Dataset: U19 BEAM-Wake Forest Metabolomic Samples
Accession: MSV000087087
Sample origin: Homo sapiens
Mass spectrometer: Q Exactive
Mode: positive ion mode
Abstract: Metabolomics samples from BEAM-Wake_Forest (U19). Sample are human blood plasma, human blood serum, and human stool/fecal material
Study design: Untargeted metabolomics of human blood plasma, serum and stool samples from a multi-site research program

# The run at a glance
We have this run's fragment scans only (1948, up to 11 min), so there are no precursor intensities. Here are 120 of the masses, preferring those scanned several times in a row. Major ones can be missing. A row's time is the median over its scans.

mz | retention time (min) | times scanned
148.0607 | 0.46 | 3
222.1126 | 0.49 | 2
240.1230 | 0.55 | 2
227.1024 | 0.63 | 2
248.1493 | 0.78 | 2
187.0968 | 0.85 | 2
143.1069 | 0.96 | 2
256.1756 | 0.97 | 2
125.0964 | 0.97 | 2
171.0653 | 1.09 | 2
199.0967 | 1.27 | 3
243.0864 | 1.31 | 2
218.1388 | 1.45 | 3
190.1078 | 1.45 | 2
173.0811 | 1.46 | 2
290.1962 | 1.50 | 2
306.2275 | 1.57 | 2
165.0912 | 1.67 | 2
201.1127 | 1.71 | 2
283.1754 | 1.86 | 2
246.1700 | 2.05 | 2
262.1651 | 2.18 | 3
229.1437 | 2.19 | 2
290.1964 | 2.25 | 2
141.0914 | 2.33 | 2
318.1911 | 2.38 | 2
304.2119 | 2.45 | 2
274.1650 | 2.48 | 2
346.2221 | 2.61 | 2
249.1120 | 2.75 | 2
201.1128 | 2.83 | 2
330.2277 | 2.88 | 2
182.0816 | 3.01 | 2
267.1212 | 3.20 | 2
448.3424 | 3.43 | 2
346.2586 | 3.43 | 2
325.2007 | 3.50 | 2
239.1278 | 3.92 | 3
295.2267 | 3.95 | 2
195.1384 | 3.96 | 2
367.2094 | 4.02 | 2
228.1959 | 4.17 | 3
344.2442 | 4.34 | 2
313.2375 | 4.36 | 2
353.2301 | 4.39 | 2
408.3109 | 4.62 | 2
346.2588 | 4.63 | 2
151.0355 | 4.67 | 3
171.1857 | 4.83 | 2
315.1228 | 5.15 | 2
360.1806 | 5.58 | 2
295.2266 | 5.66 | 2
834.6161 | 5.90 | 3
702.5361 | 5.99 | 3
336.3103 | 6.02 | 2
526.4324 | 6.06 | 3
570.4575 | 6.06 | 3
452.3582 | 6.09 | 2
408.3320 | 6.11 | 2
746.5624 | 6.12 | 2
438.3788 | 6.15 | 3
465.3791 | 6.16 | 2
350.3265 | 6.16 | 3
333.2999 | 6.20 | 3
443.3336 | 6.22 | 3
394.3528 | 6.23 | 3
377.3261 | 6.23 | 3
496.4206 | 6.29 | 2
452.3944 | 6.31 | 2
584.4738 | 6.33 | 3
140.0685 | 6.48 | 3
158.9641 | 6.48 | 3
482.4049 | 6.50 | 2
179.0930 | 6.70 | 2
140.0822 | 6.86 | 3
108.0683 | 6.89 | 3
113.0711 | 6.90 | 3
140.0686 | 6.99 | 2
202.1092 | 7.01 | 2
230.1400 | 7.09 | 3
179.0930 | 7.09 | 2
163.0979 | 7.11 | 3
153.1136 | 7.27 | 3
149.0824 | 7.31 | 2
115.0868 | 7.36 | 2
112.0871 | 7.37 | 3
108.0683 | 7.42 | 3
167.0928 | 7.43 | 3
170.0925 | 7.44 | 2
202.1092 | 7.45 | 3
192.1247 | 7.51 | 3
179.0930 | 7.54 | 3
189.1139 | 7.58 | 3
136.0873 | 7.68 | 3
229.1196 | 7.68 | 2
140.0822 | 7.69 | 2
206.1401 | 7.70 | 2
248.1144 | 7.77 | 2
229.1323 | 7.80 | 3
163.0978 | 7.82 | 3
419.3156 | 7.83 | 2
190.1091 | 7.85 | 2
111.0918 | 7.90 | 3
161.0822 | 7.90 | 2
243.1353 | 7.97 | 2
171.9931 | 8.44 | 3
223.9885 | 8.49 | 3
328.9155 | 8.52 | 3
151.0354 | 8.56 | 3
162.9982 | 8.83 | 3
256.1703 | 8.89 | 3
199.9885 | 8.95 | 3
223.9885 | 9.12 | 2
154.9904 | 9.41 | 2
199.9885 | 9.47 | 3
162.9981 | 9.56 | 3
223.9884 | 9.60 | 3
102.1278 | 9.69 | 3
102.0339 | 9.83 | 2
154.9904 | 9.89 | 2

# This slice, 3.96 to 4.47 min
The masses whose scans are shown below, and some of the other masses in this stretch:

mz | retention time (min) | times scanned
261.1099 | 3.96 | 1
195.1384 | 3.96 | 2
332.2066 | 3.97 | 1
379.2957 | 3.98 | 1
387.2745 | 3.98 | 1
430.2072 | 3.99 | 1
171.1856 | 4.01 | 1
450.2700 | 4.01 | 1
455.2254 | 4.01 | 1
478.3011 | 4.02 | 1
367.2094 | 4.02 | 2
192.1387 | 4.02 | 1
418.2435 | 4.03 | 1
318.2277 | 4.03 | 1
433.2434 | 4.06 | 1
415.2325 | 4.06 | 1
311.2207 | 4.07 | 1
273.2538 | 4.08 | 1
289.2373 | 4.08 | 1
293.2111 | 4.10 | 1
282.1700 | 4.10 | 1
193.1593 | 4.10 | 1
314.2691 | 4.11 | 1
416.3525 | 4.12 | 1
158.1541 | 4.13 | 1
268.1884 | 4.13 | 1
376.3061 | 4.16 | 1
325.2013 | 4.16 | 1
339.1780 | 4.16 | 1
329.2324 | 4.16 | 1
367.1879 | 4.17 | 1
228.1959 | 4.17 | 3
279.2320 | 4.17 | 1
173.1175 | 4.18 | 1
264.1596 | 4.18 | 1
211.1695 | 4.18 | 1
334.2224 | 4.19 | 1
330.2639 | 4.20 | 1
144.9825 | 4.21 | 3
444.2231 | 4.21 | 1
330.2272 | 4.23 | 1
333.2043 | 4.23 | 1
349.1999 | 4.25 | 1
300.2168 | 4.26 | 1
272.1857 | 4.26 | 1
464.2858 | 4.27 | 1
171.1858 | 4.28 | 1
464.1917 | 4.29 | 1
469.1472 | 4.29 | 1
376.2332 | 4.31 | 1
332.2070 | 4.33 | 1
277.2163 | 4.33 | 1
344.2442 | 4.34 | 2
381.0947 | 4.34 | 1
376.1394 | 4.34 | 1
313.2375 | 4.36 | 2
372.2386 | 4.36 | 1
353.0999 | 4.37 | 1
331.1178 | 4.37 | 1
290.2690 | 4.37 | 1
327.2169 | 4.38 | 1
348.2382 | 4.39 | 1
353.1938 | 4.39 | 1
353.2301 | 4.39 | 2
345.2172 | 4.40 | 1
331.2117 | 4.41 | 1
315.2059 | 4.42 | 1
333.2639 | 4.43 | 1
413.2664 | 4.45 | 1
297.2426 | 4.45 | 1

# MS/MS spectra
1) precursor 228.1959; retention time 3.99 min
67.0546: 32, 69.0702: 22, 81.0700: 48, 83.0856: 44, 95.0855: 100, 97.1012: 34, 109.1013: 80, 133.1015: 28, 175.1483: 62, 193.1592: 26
The ion is C13H26NO2+. Likely class: Fatty Acyls.
Peak assignments:
  67.0546 C5H7+
  69.0702 C5H9+
  81.0700 C6H9+
  83.0856 C6H11+
  95.0855 C7H11+
  97.1012 C7H13+
  109.1013 C8H13+
  133.1015 C10H13+
  175.1483 C13H19+ (2 H2O + NH3 lost)
  193.1592 C13H21O+ (H2O + NH3 lost)

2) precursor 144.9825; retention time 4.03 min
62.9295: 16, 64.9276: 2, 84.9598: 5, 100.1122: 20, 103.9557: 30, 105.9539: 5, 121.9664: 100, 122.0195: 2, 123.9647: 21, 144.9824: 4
Reads as inorganic or metal-containing ion.

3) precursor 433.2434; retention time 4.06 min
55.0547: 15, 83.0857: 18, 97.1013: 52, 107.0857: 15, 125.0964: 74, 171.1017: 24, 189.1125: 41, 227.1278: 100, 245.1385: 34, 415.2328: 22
Ion formula probably C21H37O9+.
Peak assignments:
  55.0547 C4H7+
  83.0857 C6H11+
  97.1013 C7H13+
  107.0857 C8H11+
  125.0964 C8H13O+
  171.1017 C9H15O3+
  189.1125 C9H17O4+
  227.1278 C12H19O4+
  245.1385 C12H21O5+
  415.2328 C21H35O8+ (H2O lost)

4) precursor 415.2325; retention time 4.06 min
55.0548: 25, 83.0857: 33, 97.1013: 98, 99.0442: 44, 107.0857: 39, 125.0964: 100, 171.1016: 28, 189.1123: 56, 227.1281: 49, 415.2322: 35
The ion is C21H35O8+.
Peak assignments:
  55.0548 C4H7+
  83.0857 C6H11+
  97.1013 C7H13+
  99.0442 C5H7O2+
  107.0857 C8H11+
  125.0964 C8H13O+
  171.1016 C9H15O3+
  189.1123 C9H17O4+
  227.1281 C12H19O4+
  415.2322 C21H35O8+ precursor

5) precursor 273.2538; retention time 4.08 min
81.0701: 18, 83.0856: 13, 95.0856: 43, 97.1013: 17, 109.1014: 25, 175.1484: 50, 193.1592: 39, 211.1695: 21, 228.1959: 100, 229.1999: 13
Ion formula probably C15H33N2O2+. The call may need more than this one scan.
Peak assignments:
  81.0701 C6H9+
  83.0856 C6H11+
  95.0856 C7H11+
  97.1013 C7H13+
  109.1014 C8H13+
  228.1959 C13H26NO2+ (C2H7N lost)

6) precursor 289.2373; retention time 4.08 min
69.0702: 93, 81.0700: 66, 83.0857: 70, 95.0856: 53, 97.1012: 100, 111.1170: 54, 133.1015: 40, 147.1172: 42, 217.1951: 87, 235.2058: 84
C16H33O4+; most likely C16H32O4 as [M+H]+. No structure assigned.
Peak assignments:
  69.0702 C5H9+
  81.0700 C6H9+
  83.0857 C6H11+
  95.0856 C7H11+
  97.1012 C7H13+
  111.1170 C8H15+
  133.1015 C10H13+
  147.1172 C11H15+
  217.1951 C16H25+
  235.2058 C16H27O+ (3 H2O lost)
Structure candidates for C16H32O4 [M+H]+, most likely first:
  10,16-dihydroxyhexadecanoic acid, O=C(O)CCCCCCCCC(O)CCCCCCO (0.13)
  9,16-dihydroxy-palmitic acid, O=C(O)CCCCCCCC(O)CCCCCCCO (0.05)
  11,16-dihydroxyhexadecanoic acid, O=C(O)CCCCCCCCCC(O)CCCCCO (0.03)
  other (0.79)

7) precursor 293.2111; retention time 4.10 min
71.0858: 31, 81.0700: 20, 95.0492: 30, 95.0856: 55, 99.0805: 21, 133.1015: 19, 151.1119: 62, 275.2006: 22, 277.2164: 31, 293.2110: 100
The ion is C18H29O3+.
Peak assignments:
  71.0858 C5H11+
  81.0700 C6H9+
  95.0492 C6H7O+
  95.0856 C7H11+
  99.0805 C6H11O+
  133.1015 C10H13+
  151.1119 C10H15O+
  275.2006 C18H27O2+ (H2O lost)
  293.2110 C18H29O3+ precursor

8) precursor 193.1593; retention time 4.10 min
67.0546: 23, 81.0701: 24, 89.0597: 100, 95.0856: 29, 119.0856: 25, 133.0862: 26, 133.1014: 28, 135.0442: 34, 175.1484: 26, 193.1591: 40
The ion is C13H21O+. A better scan would help confirm this.
Peak assignments:
  67.0546 C5H7+
  81.0701 C6H9+
  95.0856 C7H11+ (C6H10O lost)
  119.0856 C9H11+ (C4H10O lost)
  133.1014 C10H13+ (C3H8O lost)
  175.1484 C13H19+ (H2O lost)
  193.1591 C13H21O+ precursor

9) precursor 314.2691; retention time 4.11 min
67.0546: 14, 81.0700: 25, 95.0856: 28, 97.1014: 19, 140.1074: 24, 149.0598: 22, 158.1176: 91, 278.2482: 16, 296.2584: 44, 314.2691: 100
C18H36NO3+; most likely C18H35NO3 as [M+H]+. No structure assigned.
Peak assignments:
  67.0546 C5H7+
  81.0700 C6H9+
  95.0856 C7H11+
  97.1014 C7H13+
  140.1074 C8H14NO+
  158.1176 C8H16NO2+
  278.2482 C18H32NO+ (2 H2O lost)
  296.2584 C18H34NO2+ (H2O lost)
  314.2691 C18H36NO3+ precursor

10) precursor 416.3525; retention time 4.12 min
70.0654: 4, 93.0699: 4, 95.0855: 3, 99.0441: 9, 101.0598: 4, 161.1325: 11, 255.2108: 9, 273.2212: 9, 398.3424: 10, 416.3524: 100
Likely Tomatidine, CC1CCC2(NC1)OC1CC3C4CCC5CC(O)CCC5(C)C4CCC3(C)C1C2C (C27H45NO2, [M+H]+). Likely class: Steroids and steroid derivatives.
Peak assignments:
  70.0654 C4H8N+
  93.0699 C7H9+
  95.0855 C7H11+
  99.0441 C5H7O2+
  101.0598 C5H9O2+
  161.1325 C12H17+
  255.2108 C19H27+
  273.2212 C19H29O+
  398.3424 C27H44NO+ (H2O lost)
  416.3524 C27H46NO2+ precursor
Structure candidates for C27H45NO2 [M+H]+, most likely first:
  Tomatidine, CC1CCC2(NC1)OC1CC3C4CCC5CC(O)CCC5(C)C4CCC3(C)C1C2C (0.77)
  other (0.23)

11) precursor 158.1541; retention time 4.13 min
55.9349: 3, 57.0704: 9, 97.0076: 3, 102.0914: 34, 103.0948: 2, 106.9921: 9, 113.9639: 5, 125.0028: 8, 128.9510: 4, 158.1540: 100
The ion is C9H20NO+.
Peak assignments:
  57.0704 C4H9+
  102.0914 C5H12NO+ (C4H8 lost)
  158.1540 C9H20NO+ precursor

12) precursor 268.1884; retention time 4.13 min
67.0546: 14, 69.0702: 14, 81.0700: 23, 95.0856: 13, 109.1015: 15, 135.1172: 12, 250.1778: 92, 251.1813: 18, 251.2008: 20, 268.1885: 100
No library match. Tentative formulas, best first: C13H27NNaO3+ 0.37. Neutral losses: H2O to 250.1778. By mass alone: 69.0702 C5H9+, 67.0546 C5H7+.

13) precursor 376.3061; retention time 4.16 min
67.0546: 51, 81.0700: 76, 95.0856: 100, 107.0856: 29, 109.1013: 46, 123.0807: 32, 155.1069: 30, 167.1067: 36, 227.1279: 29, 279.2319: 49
C20H42NO5+; most likely C20H38O5 as [M+NH4]+. No structure assigned.
Peak assignments:
  67.0546 C5H7+
  81.0700 C6H9+
  95.0856 C7H11+
  107.0856 C8H11+
  109.1013 C8H13+
  123.0807 C8H11O+
  155.1069 C9H15O2+
  167.1067 C10H15O2+
  279.2319 C18H31O2+

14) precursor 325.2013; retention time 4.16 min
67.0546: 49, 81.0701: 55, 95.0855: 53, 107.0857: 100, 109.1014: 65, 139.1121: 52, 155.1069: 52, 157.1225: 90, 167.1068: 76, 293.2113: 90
Ion formula probably C18H29O5+.
Peak assignments:
  67.0546 C5H7+
  81.0701 C6H9+
  95.0855 C7H11+
  107.0857 C8H11+
  109.1014 C8H13+
  139.1121 C9H15O+
  155.1069 C9H15O2+
  157.1225 C9H17O2+
  167.1068 C10H15O2+
Structure candidates for C18H28O5 [M+H]+, most likely first:
  Hymeglusin, CC(=CC(=O)O)C=C(C)CC(C)CCCCC1OC(=O)C1CO (0.14)
  other (0.86)

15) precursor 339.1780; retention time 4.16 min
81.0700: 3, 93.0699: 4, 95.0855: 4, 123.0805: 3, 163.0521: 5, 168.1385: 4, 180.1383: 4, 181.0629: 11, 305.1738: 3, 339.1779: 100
C16H28NaO6+; most likely C16H28O6 as [M+Na]+. No structure assigned. This ion alone may not settle the call.
Peak assignments:
  81.0700 C6H9+
  93.0699 C7H9+
  95.0855 C7H11+
  123.0805 C8H11O+
  339.1779 C16H28NaO6+ precursor

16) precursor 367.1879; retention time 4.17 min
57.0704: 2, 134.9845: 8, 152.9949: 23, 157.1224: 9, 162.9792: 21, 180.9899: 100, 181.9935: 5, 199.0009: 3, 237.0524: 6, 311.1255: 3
C16H32O7P+; most likely C16H31O7P as [M+H]+. No structure assigned.
Peak assignments:
  134.9845 C3H4O4P+
  152.9949 C3H6O5P+
  157.1224 C9H17O2+
  162.9792 C4H4O5P+
  180.9899 C4H6O6P+
  237.0524 C8H14O6P+
Structure candidates for C16H31O7P [M+H]+, most likely first:
  CCCCOC(=O)CC(C(=O)O)P(=O)(OCCCC)OCCCC (in silico) (0.07)
  CCCCOC(=O)CC(C(=O)OCCCC)P(=O)(OCC)OCC (in silico) (0.05)
  other (0.88)

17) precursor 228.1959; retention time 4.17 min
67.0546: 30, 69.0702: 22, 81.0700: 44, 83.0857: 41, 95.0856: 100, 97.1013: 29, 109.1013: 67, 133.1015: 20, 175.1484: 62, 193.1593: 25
The ion is C13H26NO2+.
Peak assignments:
  67.0546 C5H7+
  69.0702 C5H9+
  81.0700 C6H9+
  83.0857 C6H11+
  95.0856 C7H11+
  97.1013 C7H13+
  109.1013 C8H13+
  133.1015 C10H13+
  175.1484 C13H19+ (2 H2O + NH3 lost)
  193.1593 C13H21O+ (H2O + NH3 lost)

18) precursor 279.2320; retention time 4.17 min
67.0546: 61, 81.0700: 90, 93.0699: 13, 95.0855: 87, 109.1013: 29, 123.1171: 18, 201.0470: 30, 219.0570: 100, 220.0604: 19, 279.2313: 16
The ion is C18H31O2+.
Peak assignments:
  67.0546 C5H7+
  81.0700 C6H9+
  93.0699 C7H9+
  95.0855 C7H11+
  109.1013 C8H13+
  123.1171 C9H15+
  279.2313 C18H31O2+ precursor

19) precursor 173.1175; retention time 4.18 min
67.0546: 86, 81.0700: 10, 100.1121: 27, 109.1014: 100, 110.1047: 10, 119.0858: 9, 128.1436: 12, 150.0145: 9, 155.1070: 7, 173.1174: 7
C9H17O3+; most likely C9H16O3 as [M+H]+. No structure assigned.
Peak assignments:
  67.0546 C5H7+
  81.0700 C6H9+ (C3H8O3 lost)
  109.1014 C8H13+ (CH2O2 + H2O lost)
  119.0858 C9H11+ (3 H2O lost)
  155.1070 C9H15O2+ (H2O lost)
  173.1174 C9H17O3+ precursor

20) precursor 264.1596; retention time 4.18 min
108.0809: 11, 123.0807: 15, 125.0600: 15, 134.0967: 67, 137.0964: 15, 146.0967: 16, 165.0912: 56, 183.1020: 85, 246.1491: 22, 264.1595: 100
The ion is C15H22NO3+.
Peak assignments:
  108.0809 C7H10N+
  123.0807 C8H11O+
  125.0600 C7H9O2+
  134.0967 C9H12N+
  137.0964 C9H13O+
  146.0967 C10H12N+
  165.0912 C10H13O2+ (C5H9NO lost)
  183.1020 C10H15O3+ (C5H7N lost)
  246.1491 C15H20NO2+ (H2O lost)
  264.1595 C15H22NO3+ precursor

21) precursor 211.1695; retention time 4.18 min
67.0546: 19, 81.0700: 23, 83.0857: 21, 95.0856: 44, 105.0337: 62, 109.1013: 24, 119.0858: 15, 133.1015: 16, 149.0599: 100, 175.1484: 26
C13H23O2+; most likely C13H22O2 as [M+H]+. No structure assigned.
Peak assignments:
  67.0546 C5H7+
  81.0700 C6H9+
  83.0857 C6H11+
  95.0856 C7H11+
  109.1013 C8H13+
  133.1015 C10H13+
  175.1484 C13H19+ (2 H2O lost)

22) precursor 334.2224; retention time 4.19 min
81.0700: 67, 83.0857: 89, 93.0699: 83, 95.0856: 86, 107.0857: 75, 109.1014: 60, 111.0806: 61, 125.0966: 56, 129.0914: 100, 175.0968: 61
Appears at about the same time as scan 15, and the two masses fit one molecule, C16H28O6, as [M+Na]+ there and [M+NH4]+ here. So this ion is probably C16H32NO6+.
Peak assignments:
  81.0700 C6H9+
  83.0857 C6H11+
  93.0699 C7H9+
  95.0856 C7H11+
  107.0857 C8H11+
  109.1014 C8H13+
  111.0806 C7H11O+
  125.0966 C8H13O+
  129.0914 C7H13O2+
  175.0968 C8H15O4+

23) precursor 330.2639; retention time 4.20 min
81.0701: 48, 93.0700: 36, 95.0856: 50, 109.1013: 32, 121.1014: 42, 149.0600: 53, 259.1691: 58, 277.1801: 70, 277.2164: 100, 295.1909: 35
C18H36NO4+; most likely C18H32O4 as [M+NH4]+. No structure assigned.
Peak assignments:
  81.0701 C6H9+
  93.0700 C7H9+
  95.0856 C7H11+
  109.1013 C8H13+
  121.1014 C9H13+
  149.0600 C9H9O2+
  277.2164 C18H29O2+ (2 H2O + NH3 lost)

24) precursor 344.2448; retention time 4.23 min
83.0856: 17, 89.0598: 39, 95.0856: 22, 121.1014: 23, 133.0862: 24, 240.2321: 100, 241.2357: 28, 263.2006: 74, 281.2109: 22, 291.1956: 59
The ion is C18H34NO5+.
Peak assignments:
  83.0856 C6H11+
  95.0856 C7H11+
  121.1014 C9H13+
  240.2321 C15H30NO+
  263.2006 C17H27O2+
  281.2109 C17H29O3+ (CH5NO2 lost)
  291.1956 C18H27O3+ (2 H2O + NH3 lost)

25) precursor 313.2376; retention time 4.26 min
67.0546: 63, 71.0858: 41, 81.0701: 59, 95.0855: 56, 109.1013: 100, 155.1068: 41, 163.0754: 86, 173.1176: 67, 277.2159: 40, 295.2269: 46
The ion is C18H33O4+.
Peak assignments:
  67.0546 C5H7+
  71.0858 C5H11+
  81.0701 C6H9+
  95.0855 C7H11+
  109.1013 C8H13+
  155.1068 C9H15O2+
  163.0754 C10H11O2+
  173.1176 C9H17O3+
  277.2159 C18H29O2+ (2 H2O lost)
  295.2269 C18H31O3+ (H2O lost)

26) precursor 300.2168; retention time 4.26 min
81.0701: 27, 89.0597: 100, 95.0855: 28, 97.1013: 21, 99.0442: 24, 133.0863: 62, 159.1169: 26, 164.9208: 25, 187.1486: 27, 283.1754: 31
C16H30NO4+; most likely C16H26O4 as [M+NH4]+. No structure assigned.
Peak assignments:
  81.0701 C6H9+
  95.0855 C7H11+
  97.1013 C7H13+
  99.0442 C5H7O2+
  159.1169 C12H15+
  187.1486 C14H19+

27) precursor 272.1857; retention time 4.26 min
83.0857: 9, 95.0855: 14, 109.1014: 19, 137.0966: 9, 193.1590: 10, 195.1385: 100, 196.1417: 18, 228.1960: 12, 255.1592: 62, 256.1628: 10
The ion is C14H26NO4+.
Peak assignments:
  83.0857 C6H11+
  95.0855 C7H11+
  109.1014 C8H13+
  137.0966 C9H13O+
  193.1590 C13H21O+ (CH5NO3 lost)
  195.1385 C12H19O2+ (C2H7NO2 lost)
  228.1960 C13H26NO2+ (CO2 lost)
  255.1592 C14H23O4+ (NH3 lost)

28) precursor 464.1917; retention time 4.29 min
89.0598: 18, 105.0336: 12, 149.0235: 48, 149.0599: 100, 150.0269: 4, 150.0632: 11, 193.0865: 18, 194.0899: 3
C23H30NO9+; most likely C23H26O9 as [M+NH4]+. No structure assigned. Likely class: Benzene and substituted derivatives.
Peak assignments:
  89.0598 C4H9O2+
  105.0336 C7H5O+
  149.0235 C8H5O3+
  149.0599 C9H9O2+
  193.0865 C11H13O3+
Structure candidates for C23H26O9 [M+NH4]+, most likely first:
  O=C(OCCOCCOC(=O)c1ccccc1C(=O)OCCOCCO)c1ccccc1 (in silico) (0.23)
  other (0.77)

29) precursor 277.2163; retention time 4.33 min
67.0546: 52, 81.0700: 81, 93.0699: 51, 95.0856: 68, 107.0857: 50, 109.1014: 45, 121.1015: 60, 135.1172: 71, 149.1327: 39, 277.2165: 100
The ion is C18H29O2+. Likely class: Fatty Acyls.
Peak assignments:
  67.0546 C5H7+
  81.0700 C6H9+
  93.0699 C7H9+
  95.0856 C7H11+
  107.0857 C8H11+
  109.1014 C8H13+
  121.1015 C9H13+
  135.1172 C10H15+
  149.1327 C11H17+
  277.2165 C18H29O2+ precursor

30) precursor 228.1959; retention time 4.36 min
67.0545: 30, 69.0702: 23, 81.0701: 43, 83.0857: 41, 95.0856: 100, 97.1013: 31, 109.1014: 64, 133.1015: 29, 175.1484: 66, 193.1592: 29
Elutes with scan 21, and together they fit one molecule, C13H22O2, as [M+H]+ there and [M+NH4]+ here. That would make the ion C13H26NO2+.
Peak assignments:
  67.0545 C5H7+
  69.0702 C5H9+
  81.0701 C6H9+
  83.0857 C6H11+
  95.0856 C7H11+
  97.1013 C7H13+
  109.1014 C8H13+
  133.1015 C10H13+
  175.1484 C13H19+ (2 H2O + NH3 lost)
  193.1592 C13H21O+ (H2O + NH3 lost)

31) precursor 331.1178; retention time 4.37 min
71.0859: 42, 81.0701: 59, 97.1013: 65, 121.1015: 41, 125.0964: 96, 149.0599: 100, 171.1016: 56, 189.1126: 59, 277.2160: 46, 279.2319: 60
C18H19O6+; most likely C18H18O6 as [M+H]+. No structure assigned.
Peak assignments:
  71.0859 C5H11+
  81.0701 C6H9+
  97.1013 C7H13+
  121.1015 C9H13+
  125.0964 C8H13O+
  149.0599 C9H9O2+

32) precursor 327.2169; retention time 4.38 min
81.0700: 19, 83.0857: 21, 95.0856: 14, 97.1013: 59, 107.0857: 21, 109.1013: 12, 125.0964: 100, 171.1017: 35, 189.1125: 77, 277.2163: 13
Ion formula probably C18H31O5+.
Peak assignments:
  81.0700 C6H9+
  83.0857 C6H11+
  95.0856 C7H11+
  97.1013 C7H13+
  107.0857 C8H11+
  109.1013 C8H13+
  125.0964 C8H13O+
  171.1017 C9H15O3+
  189.1125 C9H17O4+

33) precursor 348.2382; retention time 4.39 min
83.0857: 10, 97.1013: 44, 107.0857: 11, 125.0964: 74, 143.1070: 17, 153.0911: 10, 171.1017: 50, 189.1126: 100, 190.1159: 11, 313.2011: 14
C17H34NO6+; most likely C17H30O6 as [M+NH4]+. No structure assigned.
Peak assignments:
  83.0857 C6H11+
  97.1013 C7H13+
  107.0857 C8H11+
  125.0964 C8H13O+
  143.1070 C8H15O2+
  153.0911 C9H13O2+
  171.1017 C9H15O3+
  189.1126 C9H17O4+
  313.2011 C17H29O5+ (H2O + NH3 lost)

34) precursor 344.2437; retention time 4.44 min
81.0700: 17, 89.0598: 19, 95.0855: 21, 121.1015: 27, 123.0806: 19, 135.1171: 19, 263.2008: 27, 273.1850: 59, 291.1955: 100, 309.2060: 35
C18H34NO5+; most likely C18H30O5 as [M+NH4]+. No structure assigned.
Peak assignments:
  81.0700 C6H9+
  95.0855 C7H11+
  121.1015 C9H13+
  123.0806 C8H11O+
  135.1171 C10H15+
  263.2008 C17H27O2+
  273.1850 C18H25O2+
  291.1955 C18H27O3+ (2 H2O + NH3 lost)
  309.2060 C18H29O4+ (H2O + NH3 lost)

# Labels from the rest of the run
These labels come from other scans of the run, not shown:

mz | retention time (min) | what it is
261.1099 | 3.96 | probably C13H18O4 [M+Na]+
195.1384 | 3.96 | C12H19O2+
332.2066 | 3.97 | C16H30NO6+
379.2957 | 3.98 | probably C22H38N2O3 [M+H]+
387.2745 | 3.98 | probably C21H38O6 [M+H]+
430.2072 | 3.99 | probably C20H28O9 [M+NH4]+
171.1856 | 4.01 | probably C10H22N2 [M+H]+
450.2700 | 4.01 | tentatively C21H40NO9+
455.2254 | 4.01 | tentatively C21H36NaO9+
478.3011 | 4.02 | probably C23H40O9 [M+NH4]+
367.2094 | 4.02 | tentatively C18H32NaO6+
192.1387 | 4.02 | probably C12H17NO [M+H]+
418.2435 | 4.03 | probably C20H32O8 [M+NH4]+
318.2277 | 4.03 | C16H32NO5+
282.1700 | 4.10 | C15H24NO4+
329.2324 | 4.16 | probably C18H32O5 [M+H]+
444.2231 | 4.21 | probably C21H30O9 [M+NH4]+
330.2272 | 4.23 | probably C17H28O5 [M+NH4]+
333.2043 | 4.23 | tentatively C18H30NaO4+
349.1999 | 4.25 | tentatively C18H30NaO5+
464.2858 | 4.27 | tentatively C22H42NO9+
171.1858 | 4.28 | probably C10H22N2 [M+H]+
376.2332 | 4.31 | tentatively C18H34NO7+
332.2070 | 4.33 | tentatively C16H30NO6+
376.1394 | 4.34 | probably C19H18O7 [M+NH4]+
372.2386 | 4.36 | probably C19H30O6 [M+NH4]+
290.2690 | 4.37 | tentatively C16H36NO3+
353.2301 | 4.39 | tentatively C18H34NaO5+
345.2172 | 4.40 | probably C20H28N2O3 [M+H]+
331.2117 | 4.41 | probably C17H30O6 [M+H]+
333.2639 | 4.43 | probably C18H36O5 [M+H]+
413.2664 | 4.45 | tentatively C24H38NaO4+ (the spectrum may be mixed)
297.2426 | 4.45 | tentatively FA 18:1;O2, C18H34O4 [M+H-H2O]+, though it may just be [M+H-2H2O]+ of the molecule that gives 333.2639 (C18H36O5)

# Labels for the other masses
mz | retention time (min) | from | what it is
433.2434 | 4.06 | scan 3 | tentatively C21H37O9+
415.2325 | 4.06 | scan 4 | C21H35O8+
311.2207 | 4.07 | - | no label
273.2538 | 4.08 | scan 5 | tentatively C15H33N2O2+
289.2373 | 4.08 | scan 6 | probably C16H32O4 [M+H]+
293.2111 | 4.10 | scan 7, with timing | probably [M+H-2H2O]+ of the molecule that gives 329.2324 (C18H32O5)
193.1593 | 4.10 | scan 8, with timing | probably [M+H-H2O]+ of the molecule that gives 211.1695 (C13H22O2)
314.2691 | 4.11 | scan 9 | probably C18H35NO3 [M+H]+
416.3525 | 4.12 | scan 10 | likely Tomatidine, C27H45NO2 [M+H]+
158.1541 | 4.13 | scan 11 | C9H20NO+
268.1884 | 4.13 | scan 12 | no label
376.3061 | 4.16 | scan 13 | probably C20H38O5 [M+NH4]+
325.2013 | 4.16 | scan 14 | tentatively C18H29O5+
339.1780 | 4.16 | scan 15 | probably C16H28O6 [M+Na]+
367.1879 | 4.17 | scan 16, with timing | probably C16H31O7P [M+H]+, though it may just be [M+K]+ of the molecule that gives 329.2324 (C18H32O5)
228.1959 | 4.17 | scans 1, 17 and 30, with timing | probably [M+NH4]+ of the molecule that gives 211.1695 (C13H22O2)
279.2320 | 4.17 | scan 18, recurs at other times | C18H31O2+ (perhaps background, or a peak's tail)
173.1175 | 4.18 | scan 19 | probably C9H16O3 [M+H]+
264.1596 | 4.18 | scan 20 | C15H22NO3+
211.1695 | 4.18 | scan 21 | probably C13H22O2 [M+H]+
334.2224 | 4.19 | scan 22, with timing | probably [M+NH4]+ of the molecule that gives 339.1780 (C16H28O6)
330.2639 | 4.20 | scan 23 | probably C18H32O4 [M+NH4]+
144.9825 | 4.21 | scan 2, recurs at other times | probably an inorganic or metal-containing ion (perhaps background, or a peak's tail)
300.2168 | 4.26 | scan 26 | probably C16H26O4 [M+NH4]+
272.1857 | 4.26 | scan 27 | C14H26NO4+
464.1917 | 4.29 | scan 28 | probably C23H26O9 [M+NH4]+
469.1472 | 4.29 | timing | probably [M+Na]+ of the molecule that gives 464.1917 (C23H26O9)
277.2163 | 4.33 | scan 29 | C18H29O2+
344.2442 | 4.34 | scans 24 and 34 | probably C18H30O5 [M+NH4]+
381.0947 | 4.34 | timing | probably [M+Na]+ of the molecule that gives 376.1394 (C19H18O7)
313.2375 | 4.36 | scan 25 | C18H33O4+
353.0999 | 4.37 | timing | probably [M+Na]+ of the molecule that gives 331.1178 (C18H18O6)
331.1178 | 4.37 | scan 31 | probably C18H18O6 [M+H]+
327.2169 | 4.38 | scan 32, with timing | probably [M+H]+ of the molecule that gives 344.2442 (C18H30O5)
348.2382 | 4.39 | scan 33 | probably C17H30O6 [M+NH4]+
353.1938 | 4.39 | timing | probably [M+Na]+ of the molecule that gives 348.2382 (C17H30O6)
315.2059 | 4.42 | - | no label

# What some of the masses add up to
- At 4.16 min, 2 masses probably come from one molecule, C16H28O6: 339.1780 [M+Na]+ and 334.2224 [M+NH4]+.
- At 4.16 min, 2 masses probably come from one molecule, C18H32O5: 329.2324 [M+H]+ and 293.2111 [M+H-2H2O]+.
- At 4.18 min, 3 masses probably come from one molecule, C13H22O2: 211.1695 [M+H]+, 228.1959 [M+NH4]+ and 193.1593 [M+H-H2O]+.
- At 4.29 min, 2 masses probably come from one molecule, C23H26O9: 464.1917 [M+NH4]+ and 469.1472 [M+Na]+.
- At 4.34 min, 2 masses probably come from one molecule, C18H30O5: 344.2442 [M+NH4]+ and 327.2169 [M+H]+.
- At 4.34 min, 2 masses probably come from one molecule, C19H18O7: 376.1394 [M+NH4]+ and 381.0947 [M+Na]+.
- At 4.37 min, 2 masses probably come from one molecule, C18H18O6: 331.1178 [M+H]+ and 353.0999 [M+Na]+.
- At 4.39 min, 2 masses probably come from one molecule, C17H30O6: 348.2382 [M+NH4]+ and 353.1938 [M+Na]+.